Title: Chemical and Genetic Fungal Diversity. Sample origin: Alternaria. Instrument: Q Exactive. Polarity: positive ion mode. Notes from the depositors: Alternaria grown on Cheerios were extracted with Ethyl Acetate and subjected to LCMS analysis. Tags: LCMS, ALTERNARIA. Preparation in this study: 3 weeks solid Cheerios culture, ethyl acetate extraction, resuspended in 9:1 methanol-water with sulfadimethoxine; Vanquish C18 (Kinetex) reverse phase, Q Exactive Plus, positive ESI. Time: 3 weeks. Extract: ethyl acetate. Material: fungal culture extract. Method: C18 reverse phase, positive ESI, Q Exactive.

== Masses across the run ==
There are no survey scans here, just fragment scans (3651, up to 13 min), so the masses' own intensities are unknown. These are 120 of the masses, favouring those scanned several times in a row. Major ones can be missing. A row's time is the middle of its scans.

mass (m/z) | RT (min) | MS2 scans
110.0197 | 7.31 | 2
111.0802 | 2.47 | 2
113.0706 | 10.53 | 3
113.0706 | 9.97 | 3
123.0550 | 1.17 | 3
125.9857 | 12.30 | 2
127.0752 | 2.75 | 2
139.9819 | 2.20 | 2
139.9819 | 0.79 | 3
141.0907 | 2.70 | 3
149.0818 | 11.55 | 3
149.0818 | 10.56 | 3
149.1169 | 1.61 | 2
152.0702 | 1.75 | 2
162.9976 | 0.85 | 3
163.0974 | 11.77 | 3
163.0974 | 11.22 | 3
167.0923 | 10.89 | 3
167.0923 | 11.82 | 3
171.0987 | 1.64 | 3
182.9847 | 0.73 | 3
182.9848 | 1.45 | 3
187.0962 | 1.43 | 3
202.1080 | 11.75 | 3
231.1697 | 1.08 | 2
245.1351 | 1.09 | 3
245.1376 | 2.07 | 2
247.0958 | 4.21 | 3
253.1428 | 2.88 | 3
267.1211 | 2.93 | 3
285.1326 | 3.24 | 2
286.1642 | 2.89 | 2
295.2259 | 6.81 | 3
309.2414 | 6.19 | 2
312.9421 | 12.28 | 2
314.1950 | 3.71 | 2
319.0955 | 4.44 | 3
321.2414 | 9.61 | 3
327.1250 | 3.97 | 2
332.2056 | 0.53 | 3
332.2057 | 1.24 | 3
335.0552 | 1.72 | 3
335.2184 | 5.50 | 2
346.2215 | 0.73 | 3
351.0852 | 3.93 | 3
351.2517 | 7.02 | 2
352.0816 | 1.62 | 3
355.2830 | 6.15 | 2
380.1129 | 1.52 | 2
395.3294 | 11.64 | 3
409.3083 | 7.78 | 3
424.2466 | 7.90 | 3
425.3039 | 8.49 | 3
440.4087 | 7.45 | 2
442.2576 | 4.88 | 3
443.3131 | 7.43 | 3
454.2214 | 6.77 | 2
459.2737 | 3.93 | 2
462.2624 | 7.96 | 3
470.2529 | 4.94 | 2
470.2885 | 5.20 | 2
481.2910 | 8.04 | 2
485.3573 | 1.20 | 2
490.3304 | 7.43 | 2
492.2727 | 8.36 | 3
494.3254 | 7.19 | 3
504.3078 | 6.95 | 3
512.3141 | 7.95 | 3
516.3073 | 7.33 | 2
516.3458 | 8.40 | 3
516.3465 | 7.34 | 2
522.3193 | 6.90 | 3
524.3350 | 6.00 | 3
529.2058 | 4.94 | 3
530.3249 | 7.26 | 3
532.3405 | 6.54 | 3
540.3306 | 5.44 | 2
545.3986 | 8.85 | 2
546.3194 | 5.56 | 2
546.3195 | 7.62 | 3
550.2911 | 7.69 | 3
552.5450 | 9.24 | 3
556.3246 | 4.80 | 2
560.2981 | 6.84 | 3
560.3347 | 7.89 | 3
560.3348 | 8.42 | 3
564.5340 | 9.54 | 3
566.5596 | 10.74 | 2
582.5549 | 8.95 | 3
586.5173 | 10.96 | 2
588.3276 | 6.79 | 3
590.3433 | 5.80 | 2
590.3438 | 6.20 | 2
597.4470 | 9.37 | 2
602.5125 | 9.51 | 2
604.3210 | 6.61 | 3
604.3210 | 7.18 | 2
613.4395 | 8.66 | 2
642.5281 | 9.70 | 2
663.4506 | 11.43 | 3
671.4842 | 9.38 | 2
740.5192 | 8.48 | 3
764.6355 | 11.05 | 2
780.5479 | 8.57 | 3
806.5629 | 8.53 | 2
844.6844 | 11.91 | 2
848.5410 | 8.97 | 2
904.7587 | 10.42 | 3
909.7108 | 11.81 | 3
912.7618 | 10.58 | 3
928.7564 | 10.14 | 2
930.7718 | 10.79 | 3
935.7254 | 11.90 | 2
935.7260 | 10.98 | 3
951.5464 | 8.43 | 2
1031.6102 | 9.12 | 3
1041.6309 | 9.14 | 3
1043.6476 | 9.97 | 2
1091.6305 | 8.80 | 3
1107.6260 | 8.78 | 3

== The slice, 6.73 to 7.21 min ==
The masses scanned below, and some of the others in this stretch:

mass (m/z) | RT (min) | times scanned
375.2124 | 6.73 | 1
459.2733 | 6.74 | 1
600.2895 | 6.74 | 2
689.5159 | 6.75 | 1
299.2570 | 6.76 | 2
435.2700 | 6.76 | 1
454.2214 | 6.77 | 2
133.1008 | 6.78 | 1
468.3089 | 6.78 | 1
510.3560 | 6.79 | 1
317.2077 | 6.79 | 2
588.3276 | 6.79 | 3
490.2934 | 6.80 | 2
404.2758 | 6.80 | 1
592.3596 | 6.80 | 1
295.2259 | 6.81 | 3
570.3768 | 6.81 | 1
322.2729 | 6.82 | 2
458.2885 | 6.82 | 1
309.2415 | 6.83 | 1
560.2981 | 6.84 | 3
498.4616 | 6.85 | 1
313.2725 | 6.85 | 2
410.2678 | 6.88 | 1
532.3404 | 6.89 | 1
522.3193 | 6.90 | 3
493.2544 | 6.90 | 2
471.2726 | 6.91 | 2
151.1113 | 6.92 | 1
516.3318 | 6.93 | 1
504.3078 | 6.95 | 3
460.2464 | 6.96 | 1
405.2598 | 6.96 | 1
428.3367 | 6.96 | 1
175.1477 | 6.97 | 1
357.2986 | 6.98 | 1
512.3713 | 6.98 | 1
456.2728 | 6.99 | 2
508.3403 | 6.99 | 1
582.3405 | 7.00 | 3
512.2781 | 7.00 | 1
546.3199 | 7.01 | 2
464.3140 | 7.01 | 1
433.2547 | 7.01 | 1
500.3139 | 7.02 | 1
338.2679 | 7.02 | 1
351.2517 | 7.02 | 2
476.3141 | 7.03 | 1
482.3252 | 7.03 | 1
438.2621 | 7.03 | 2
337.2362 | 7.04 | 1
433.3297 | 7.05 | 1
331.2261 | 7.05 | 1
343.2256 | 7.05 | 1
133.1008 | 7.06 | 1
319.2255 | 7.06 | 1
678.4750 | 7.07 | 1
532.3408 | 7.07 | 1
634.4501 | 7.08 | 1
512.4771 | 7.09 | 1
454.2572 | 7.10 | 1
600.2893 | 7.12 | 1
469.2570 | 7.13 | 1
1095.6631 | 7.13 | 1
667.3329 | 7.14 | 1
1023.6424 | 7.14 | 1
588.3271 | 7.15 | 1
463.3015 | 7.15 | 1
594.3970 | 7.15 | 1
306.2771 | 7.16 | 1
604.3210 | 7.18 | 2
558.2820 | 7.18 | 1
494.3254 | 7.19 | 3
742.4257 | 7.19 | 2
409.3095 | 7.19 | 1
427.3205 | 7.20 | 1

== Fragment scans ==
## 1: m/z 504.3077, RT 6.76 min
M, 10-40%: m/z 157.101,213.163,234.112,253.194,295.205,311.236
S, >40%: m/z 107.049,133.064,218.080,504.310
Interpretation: Tentative composition C32H42NO4+. This ion alone may not settle the call. Confidence 0.72.
Peaks:
- m/z 107.049 C7H7O+
- m/z 133.064 C9H9O+
- m/z 157.101 C12H13+
- m/z 213.163 C16H21+
- m/z 218.080 C12H12NO3+
- m/z 234.112 C13H16NO3+
- m/z 253.194 C19H25+
- m/z 295.205 C21H27O+
- m/z 311.236 C22H31O+
- m/z 504.310 precursor

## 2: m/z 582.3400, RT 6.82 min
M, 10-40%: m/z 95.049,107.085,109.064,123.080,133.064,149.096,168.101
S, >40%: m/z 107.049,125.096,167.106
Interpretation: Tentative formulas, best first: C34H48NO7+ 0.72. Under C34H48NO7+: assigned ions: 168.101 C9H14NO2+, 167.106 C10H15O2+, 149.096 C10H13O+, 133.064 C9H9O+, 125.096 C8H13O+, 123.080 C8H11O+, 109.064 C7H9O+, 107.085 C8H11+, 107.049 C7H7O+, 95.049 C6H7O+. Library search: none.

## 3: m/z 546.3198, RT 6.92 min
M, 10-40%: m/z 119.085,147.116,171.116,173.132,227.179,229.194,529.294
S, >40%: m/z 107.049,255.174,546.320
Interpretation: Ion formula C34H44NO5+; adduct and structure open. Confidence 0.99.
Peaks:
- m/z 107.049 C7H7O+
- m/z 119.085 C9H11+
- m/z 171.116 C13H15+
- m/z 173.132 C13H17+
- m/z 227.179 C17H23+
- m/z 229.194 C17H25+
- m/z 255.174 C18H23O+
- m/z 529.294 C34H41O5+ (NH3 lost)
- m/z 546.320 precursor

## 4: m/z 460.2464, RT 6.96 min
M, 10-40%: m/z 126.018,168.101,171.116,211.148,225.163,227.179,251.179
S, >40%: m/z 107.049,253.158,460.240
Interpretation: Ion C29H34NO4+, likely [M+H]+ of C29H33NO4; structure open. Confidence 0.85.
Peaks:
- m/z 107.049 C7H7O+
- m/z 126.018 C5H4NO3+
- m/z 168.101 C9H14NO2+
- m/z 171.116 C13H15+
- m/z 211.148 C16H19+
- m/z 225.163 C17H21+
- m/z 227.179 C17H23+
- m/z 251.179 C19H23+
- m/z 253.158 C18H21O+

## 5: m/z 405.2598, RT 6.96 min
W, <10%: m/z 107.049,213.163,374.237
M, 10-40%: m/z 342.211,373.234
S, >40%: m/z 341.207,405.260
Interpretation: Ion C22H38NaO5+, likely [M+Na]+ of C22H38O5; structure open. Confidence 0.82.
Chance of each structure for C22H38O5 [M+Na]+:
- CCCCCC(C=CC1C(OC)CC(=O)C1CCCCCCC(=O)O)OC: 13%
- not listed: 87%
Peaks:
- m/z 107.049 C7H7O+
- m/z 373.234 C21H34NaO4+ (CH4O lost)
- m/z 405.260 precursor

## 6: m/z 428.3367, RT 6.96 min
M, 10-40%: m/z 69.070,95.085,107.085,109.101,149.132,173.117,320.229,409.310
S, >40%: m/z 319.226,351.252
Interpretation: Low-mass fragments fit 173.117 C9H17O3+, 149.132 C11H17+, 109.101 C8H13+, 107.085 C8H11+, 95.085 C7H11+, 69.070 C5H9+. Tentative formulas, best first: C24H46NO5+ 0.13. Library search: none.

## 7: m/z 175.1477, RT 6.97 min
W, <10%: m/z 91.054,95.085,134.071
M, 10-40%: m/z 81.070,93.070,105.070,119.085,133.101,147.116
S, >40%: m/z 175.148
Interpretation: Ion formula C13H19+; adduct and structure open. Confidence 1.00.
Peaks:
- m/z 81.070 C6H9+ (C7H10 lost)
- m/z 91.054 C7H7+ (C6H12 lost)
- m/z 93.070 C7H9+ (C6H10 lost)
- m/z 95.085 C7H11+ (C6H8 lost)
- m/z 105.070 C8H9+ (C5H10 lost)
- m/z 119.085 C9H11+ (C4H8 lost)
- m/z 175.148 precursor

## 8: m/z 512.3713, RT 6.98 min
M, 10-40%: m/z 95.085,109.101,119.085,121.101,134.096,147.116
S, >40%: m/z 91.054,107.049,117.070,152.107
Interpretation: Ion C32H50NO4+, likely [M+H]+ of C32H49NO4; structure open. Confidence 0.86.
Peaks:
- m/z 91.054 C7H7+
- m/z 95.085 C7H11+
- m/z 107.049 C7H7O+
- m/z 109.101 C8H13+
- m/z 117.070 C9H9+
- m/z 119.085 C9H11+
- m/z 134.096 C9H12N+
- m/z 152.107 C9H14NO+

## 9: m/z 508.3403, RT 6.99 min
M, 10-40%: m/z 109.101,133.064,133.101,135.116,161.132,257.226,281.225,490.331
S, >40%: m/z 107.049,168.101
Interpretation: Tentative composition C32H46NO4+. Confidence 0.82.
Peaks:
- m/z 107.049 C7H7O+
- m/z 109.101 C8H13+
- m/z 133.064 C9H9O+
- m/z 135.116 C10H15+
- m/z 161.132 C12H17+
- m/z 168.101 C9H14NO2+
- m/z 257.226 C19H29+
- m/z 281.225 C21H29+
- m/z 490.331 C32H44NO3+ (H2O lost)

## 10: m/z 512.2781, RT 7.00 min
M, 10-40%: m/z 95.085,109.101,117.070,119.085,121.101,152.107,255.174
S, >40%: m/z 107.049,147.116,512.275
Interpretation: Tentative composition C33H38NO4+. May be an in-source fragment. Confidence 0.75.
Peaks:
- m/z 95.085 C7H11+
- m/z 107.049 C7H7O+
- m/z 109.101 C8H13+
- m/z 117.070 C9H9+
- m/z 119.085 C9H11+
- m/z 152.107 C9H14NO+
- m/z 255.174 C18H23O+
- m/z 512.275 precursor

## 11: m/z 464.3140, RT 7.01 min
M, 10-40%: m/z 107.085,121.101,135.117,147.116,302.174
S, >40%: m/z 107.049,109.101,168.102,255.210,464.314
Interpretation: Tentative composition C30H42NO3+. Confidence 0.76.
Peaks:
- m/z 107.049 C7H7O+
- m/z 107.085 C8H11+
- m/z 109.101 C8H13+
- m/z 135.117 C10H15+
- m/z 168.102 C9H14NO2+
- m/z 255.210 C19H27+
- m/z 302.174 C18H24NO3+
- m/z 464.314 precursor

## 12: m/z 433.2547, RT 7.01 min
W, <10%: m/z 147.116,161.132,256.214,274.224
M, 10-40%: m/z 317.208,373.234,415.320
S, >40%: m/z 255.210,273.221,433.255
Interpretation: Ion C23H38NaO6+, likely [M+Na]+ of C23H38O6; structure open. Confidence 0.93.
Peaks:
- m/z 161.132 C12H17+
- m/z 255.210 C19H27+
- m/z 273.221 C19H29O+
- m/z 317.208 C18H30NaO3+
- m/z 373.234 C21H34NaO4+ (C2H4O2 lost)
- m/z 433.255 precursor

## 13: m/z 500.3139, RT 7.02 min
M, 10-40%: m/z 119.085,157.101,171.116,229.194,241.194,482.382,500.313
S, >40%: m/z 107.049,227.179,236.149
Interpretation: Low-mass fragments fit 171.116 C13H15+, 157.101 C12H13+, 119.085 C9H11+, 107.049 C7H7O+. Tentative formulas, best first: C25H46N3O5S+ 0.45. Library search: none.

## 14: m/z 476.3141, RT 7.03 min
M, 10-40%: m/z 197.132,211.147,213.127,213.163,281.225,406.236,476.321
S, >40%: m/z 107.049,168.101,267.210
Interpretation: Tentative composition C31H42NO3+. This ion alone may not settle the call. Confidence 0.76.
Peaks:
- m/z 107.049 C7H7O+
- m/z 168.101 C9H14NO2+
- m/z 197.132 C15H17+
- m/z 211.147 C16H19+
- m/z 213.127 C15H17O+
- m/z 213.163 C16H21+
- m/z 267.210 C20H27+
- m/z 281.225 C21H29+
- m/z 406.236 C26H32NO3+ (C5H10 lost)

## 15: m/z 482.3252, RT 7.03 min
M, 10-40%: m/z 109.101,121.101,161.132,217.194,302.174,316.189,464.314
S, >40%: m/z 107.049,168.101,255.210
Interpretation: Ion C30H44NO4+, likely [M+H]+ of C30H43NO4; structure open. Confidence 0.80.
Peaks:
- m/z 107.049 C7H7O+
- m/z 109.101 C8H13+
- m/z 161.132 C12H17+
- m/z 168.101 C9H14NO2+
- m/z 217.194 C16H25+
- m/z 255.210 C19H27+
- m/z 302.174 C18H24NO3+
- m/z 316.189 C19H26NO3+
- m/z 464.314 C30H42NO3+ (H2O lost)

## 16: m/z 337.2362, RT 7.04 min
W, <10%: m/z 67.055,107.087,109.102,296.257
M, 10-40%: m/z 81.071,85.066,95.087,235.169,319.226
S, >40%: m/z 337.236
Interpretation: Ion formula C20H33O4+; adduct and structure open. A better scan would help confirm this.

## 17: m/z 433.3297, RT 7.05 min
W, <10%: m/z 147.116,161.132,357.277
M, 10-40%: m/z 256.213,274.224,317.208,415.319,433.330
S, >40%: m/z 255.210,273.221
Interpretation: [M+H]+ of C27H44O4; a weak lead is Barbourgenin, CC1C2C(CC3C4CCC5CC(O)CCC5(C)C4CCC32C)OC12CCC(CO)CO2 or something close to it. Confidence 0.50.
Peaks:
- m/z 161.132 C12H17+
- m/z 255.210 C19H27+
- m/z 273.221 C19H29O+
- m/z 357.277 C24H37O2+ (C3H8O2 lost)
- m/z 415.319 C27H43O3+ (H2O lost)
- m/z 433.330 precursor

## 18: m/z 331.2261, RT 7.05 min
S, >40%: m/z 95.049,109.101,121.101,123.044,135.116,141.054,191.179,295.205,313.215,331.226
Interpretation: Ion C21H31O3+, likely [M+H]+ of C21H30O3; structure open. Confidence 0.88. Class: Prenol lipids.
Peaks:
- m/z 95.049 C6H7O+
- m/z 109.101 C8H13+
- m/z 123.044 C7H7O2+
- m/z 135.116 C10H15+
- m/z 141.054 C7H9O3+
- m/z 191.179 C14H23+
- m/z 295.205 C21H27O+ (2 H2O lost)
- m/z 313.215 C21H29O2+ (H2O lost)
- m/z 331.226 precursor

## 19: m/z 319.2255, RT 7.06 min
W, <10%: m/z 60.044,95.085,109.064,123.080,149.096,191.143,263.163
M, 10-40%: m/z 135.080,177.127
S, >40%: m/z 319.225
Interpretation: Ion formula C20H31O3+; adduct and structure open. Confidence 1.00.
Peaks:
- m/z 95.085 C7H11+
- m/z 109.064 C7H9O+
- m/z 123.080 C8H11O+
- m/z 135.080 C9H11O+
- m/z 149.096 C10H13O+
- m/z 177.127 C12H17O+
- m/z 191.143 C13H19O+
- m/z 263.163 C16H23O3+ (C4H8 lost)
- m/z 319.225 precursor

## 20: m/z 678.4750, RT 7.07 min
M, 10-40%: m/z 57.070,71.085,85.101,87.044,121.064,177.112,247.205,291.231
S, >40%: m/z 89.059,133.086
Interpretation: [M+NH4]+ of C35H64O11; a weak lead is CCCCCCCCCc1ccc(OCCOCCOCCOCCOCCOCCOCCOCCOCCOCCO)cc1 or something close to it. Confidence 0.52.
Chance of each structure for C35H64O11 [M+NH4]+:
- CCCCCCCCCc1ccc(OCCOCCOCCOCCOCCOCCOCCOCCOCCOCCO)cc1: 18%
- CCCCCCC(C)(C)c1ccc(OCCOCCOCCOCCOCCOCCOCCOCCOCCOCCO)cc1: 14%
- CC(C)CC(C)CC(C)c1ccc(OCCOCCOCCOCCOCCOCCOCCOCCOCCOCCO)cc1: 6%
- not listed: 62%
Peaks:
- m/z 57.070 C4H9+
- m/z 71.085 C5H11+
- m/z 85.101 C6H13+
- m/z 87.044 C4H7O2+
- m/z 89.059 C4H9O2+
- m/z 121.064 C8H9O+
- m/z 177.112 C8H17O4+
- m/z 247.205 C17H27O+
- m/z 291.231 C19H31O2+

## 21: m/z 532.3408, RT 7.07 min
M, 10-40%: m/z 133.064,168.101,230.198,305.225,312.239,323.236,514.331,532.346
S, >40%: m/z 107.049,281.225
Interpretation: Neutral losses: H2O to 514.331. Tentative formulas, best first: C34H46NO4+ 0.89. Under C34H46NO4+: assigned product ions: 514.331 C34H44NO3+, 323.236 C23H31O+, 305.225 C23H29+, 281.225 C21H29+, 168.101 C9H14NO2+, 133.064 C9H9O+, 107.049 C7H7O+. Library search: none.

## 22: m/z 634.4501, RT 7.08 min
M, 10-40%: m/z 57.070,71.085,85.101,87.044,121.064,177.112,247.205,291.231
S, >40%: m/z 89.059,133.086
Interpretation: Ion formula C33H64NO10+; adduct and structure open. Confidence 1.00.
Peaks:
- m/z 57.070 C4H9+
- m/z 71.085 C5H11+
- m/z 85.101 C6H13+
- m/z 87.044 C4H7O2+
- m/z 89.059 C4H9O2+
- m/z 121.064 C8H9O+
- m/z 177.112 C8H17O4+
- m/z 247.205 C17H27O+
- m/z 291.231 C19H31O2+

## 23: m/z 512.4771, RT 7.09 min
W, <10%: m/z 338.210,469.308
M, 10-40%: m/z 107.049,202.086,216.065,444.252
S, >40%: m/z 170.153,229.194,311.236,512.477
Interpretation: Low-mass fragments fit 170.153 C10H20NO+, 107.049 C7H7O+. No confident formula. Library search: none.

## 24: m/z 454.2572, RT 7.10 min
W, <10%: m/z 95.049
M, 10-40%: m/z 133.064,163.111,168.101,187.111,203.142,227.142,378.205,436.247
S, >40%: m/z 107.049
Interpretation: Ion formula C27H36NO5+; adduct and structure open. Confidence 1.00.
Peaks:
- m/z 95.049 C6H7O+
- m/z 107.049 C7H7O+
- m/z 133.064 C9H9O+
- m/z 163.111 C11H15O+
- m/z 168.101 C9H14NO2+
- m/z 187.111 C13H15O+
- m/z 203.142 C14H19O+
- m/z 227.142 C16H19O+
- m/z 378.205 C24H28NO3+ (C3H8O2 lost)
- m/z 436.247 C27H34NO4+ (H2O lost)

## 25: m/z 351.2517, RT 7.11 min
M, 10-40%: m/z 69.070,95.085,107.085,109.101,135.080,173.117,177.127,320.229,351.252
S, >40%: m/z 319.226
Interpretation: Ion C21H35O4+, likely [M+H]+ of C21H34O4; structure open. Confidence 0.81.
Peaks:
- m/z 69.070 C5H9+
- m/z 95.085 C7H11+
- m/z 107.085 C8H11+
- m/z 109.101 C8H13+
- m/z 135.080 C9H11O+
- m/z 173.117 C9H17O3+
- m/z 177.127 C12H17O+
- m/z 319.226 C20H31O3+ (CH4O lost)
- m/z 351.252 precursor

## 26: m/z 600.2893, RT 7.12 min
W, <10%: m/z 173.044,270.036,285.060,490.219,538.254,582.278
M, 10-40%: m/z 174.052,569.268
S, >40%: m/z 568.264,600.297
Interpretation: Neutral losses: CH4O to 568.264. Tentative formulas, best first: C31H42N3O9+ 0.58. If right, neutral C31H41N3O9, [M+H]+. Under C31H42N3O9+: assigned ions: 582.278 C31H40N3O8+, 568.264 C30H38N3O8+, 538.254 C29H36N3O7+, 285.060 C12H13O8+, 173.044 C7H9O5+. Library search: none.

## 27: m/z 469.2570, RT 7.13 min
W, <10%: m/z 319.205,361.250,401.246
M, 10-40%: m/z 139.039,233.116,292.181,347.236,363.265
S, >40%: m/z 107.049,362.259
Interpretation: Tentative composition C28H37O6+. Confidence 0.76.
Peaks:
- m/z 107.049 C7H7O+
- m/z 139.039 C7H7O3+
- m/z 233.116 C14H17O3+
- m/z 292.181 C21H24O+•
- m/z 319.205 C23H27O+
- m/z 347.236 C25H31O+
- m/z 361.250 C26H33O+
- m/z 362.259 C26H34O+•

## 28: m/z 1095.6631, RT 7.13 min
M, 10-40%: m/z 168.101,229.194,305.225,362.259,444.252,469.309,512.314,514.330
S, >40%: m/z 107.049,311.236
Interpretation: Low-mass fragments fit 107.049 C7H7O+. No confident formula. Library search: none.

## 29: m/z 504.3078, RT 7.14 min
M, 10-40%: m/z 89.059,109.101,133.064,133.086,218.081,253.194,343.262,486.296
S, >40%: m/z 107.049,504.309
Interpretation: Elutes with scan 15, and the two masses fit one molecule, C30H43NO4, as [M+H]+ there and [M+Na]+ here. From this scan alone: Tentative formulas, best first: C25H47NO7P+ 0.57. If right, neutral C25H46NO7P, [M+H]+. Under C25H47NO7P+: fragment formulas: 486.296 C25H45NO6P+, 343.262 C23H35O2+, 253.194 C19H25+, 218.081 C12H12NO3+, 133.064 C9H9O+, 109.101 C8H13+, 107.049 C7H7O+. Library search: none.

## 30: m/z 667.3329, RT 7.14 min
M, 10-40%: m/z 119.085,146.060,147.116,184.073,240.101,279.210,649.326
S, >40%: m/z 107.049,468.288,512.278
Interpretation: Low-mass fragments fit 119.085 C9H11+, 107.049 C7H7O+. Tentative formulas, best first: C38H48N2NaO7+ 0.09. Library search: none.

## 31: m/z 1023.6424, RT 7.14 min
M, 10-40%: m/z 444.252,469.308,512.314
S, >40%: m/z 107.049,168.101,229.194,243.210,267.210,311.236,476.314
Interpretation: Low-mass fragments fit 107.049 C7H7O+. No confident formula. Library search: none.

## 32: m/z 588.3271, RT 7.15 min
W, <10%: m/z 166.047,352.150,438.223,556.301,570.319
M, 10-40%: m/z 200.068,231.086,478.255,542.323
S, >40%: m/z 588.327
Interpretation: Neutral losses: CH4O to 556.301, CH2O2 to 542.323. Tentative formulas, best first: C29H51NO9P+ 0.69; C31H46N3O8+ 0.22. If right, neutral C29H50NO9P, [M+H]+. Under C29H51NO9P+: assigned product ions: 570.319 C29H49NO8P+, 556.301 C28H47NO8P+, 542.323 C28H49NO7P+, 478.255 C22H41NO8P+, 438.223 C19H37NO8P+, 352.150 C14H27NO7P+, 231.086 C10H15O6+, 200.068 C5H15NO5P+. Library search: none.

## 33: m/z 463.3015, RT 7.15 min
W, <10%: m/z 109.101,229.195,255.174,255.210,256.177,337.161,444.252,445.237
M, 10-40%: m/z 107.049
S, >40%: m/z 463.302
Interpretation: Low-mass fragments fit 109.101 C8H13+, 107.049 C7H7O+. No confident formula. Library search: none.

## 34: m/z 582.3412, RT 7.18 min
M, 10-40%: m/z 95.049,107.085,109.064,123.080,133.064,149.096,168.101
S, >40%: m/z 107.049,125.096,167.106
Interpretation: Tentative formulas, best first: C34H48NO7+ 0.76. Under C34H48NO7+: peaks explained: 168.101 C9H14NO2+, 167.106 C10H15O2+, 149.096 C10H13O+, 133.064 C9H9O+, 125.096 C8H13O+, 123.080 C8H11O+, 109.064 C7H9O+, 107.085 C8H11+, 107.049 C7H7O+, 95.049 C6H7O+. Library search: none.

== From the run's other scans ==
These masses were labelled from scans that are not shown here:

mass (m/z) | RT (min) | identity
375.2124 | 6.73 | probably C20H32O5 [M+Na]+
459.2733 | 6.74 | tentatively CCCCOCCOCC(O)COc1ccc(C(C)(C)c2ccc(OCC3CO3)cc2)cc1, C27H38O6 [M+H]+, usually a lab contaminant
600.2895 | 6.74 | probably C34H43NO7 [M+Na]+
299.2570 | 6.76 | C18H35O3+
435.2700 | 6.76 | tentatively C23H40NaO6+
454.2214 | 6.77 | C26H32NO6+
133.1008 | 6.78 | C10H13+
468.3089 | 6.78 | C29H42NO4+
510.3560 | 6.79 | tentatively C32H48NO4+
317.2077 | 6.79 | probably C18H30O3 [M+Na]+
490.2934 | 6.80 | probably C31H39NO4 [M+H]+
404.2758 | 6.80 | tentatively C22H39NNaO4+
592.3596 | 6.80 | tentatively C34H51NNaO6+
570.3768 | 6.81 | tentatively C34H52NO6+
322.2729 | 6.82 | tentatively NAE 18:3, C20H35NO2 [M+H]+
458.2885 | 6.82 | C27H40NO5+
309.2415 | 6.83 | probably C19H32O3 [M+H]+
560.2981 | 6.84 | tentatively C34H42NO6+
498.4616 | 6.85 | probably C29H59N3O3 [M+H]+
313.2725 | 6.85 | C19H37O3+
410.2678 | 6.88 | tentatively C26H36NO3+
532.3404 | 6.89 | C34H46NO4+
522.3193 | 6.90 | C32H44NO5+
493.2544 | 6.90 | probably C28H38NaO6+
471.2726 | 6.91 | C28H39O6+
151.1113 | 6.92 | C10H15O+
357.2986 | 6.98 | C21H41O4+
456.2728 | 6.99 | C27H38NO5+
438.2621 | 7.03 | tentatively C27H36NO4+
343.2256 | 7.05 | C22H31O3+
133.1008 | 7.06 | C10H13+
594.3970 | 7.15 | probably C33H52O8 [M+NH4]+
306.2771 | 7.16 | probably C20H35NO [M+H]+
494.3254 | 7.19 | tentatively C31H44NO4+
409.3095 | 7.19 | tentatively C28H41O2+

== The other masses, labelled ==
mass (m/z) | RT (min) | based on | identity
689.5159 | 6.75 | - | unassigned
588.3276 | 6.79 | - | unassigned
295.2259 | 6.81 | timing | probably [M+H]+ of the molecule that gives 317.2077 (C18H30O3)
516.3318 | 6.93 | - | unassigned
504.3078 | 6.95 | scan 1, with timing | tentatively C32H42NO4+, though it may just be [M+Na]+ of the molecule that gives 482.3252 (C30H43NO4)
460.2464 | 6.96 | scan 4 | probably C29H33NO4 [M+H]+
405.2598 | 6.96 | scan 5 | probably C22H38O5 [M+Na]+
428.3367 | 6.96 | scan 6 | unassigned
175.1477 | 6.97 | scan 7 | C13H19+
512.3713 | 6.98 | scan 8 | probably C32H49NO4 [M+H]+
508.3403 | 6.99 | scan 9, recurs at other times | tentatively C32H46NO4+ (perhaps background, or a peak's tail)
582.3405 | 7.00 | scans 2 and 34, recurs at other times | unassigned (perhaps background, or a peak's tail)
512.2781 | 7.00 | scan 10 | tentatively C33H38NO4+
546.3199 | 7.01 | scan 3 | C34H44NO5+
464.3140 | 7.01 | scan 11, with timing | probably [M+H-H2O]+ of the molecule that gives 482.3252 (C30H43NO4)
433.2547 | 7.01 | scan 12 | probably C23H38O6 [M+Na]+
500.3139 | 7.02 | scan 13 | unassigned
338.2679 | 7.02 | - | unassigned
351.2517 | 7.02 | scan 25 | probably C21H34O4 [M+H]+
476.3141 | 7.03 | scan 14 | tentatively C31H42NO3+
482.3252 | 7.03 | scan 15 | probably C30H43NO4 [M+H]+
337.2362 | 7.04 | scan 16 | probably C20H33O4+
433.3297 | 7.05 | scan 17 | tentatively Barbourgenin or an isomer, C27H44O4 [M+H]+
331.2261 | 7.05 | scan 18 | probably C21H30O3 [M+H]+
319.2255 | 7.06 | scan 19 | C20H31O3+
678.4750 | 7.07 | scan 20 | tentatively CCCCCCCCCc1ccc(OCCOCCOCCOCCOCCOCCOCCOCCOCCOCCO)cc1 or an isomer, C35H64O11 [M+NH4]+, usually a lab contaminant
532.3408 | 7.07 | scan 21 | unassigned
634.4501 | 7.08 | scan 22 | C33H64NO10+
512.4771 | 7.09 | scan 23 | unassigned
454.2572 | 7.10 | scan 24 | C27H36NO5+
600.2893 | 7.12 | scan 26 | unassigned
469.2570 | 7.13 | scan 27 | tentatively C28H37O6+
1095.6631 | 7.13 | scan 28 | unassigned
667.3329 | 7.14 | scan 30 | unassigned
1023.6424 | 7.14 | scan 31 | unassigned
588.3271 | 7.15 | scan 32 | unassigned
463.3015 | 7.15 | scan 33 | unassigned
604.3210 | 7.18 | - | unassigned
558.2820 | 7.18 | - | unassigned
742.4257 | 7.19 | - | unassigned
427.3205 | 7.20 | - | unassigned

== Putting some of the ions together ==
- At 6.79 min, 2 masses probably come from one molecule, C18H30O3: 317.2077 [M+Na]+ and 295.2259 [M+H]+.
- At 7.03 min, 2 masses probably come from one molecule, C30H43NO4: 482.3252 [M+H]+ and 464.3140 [M+H-H2O]+.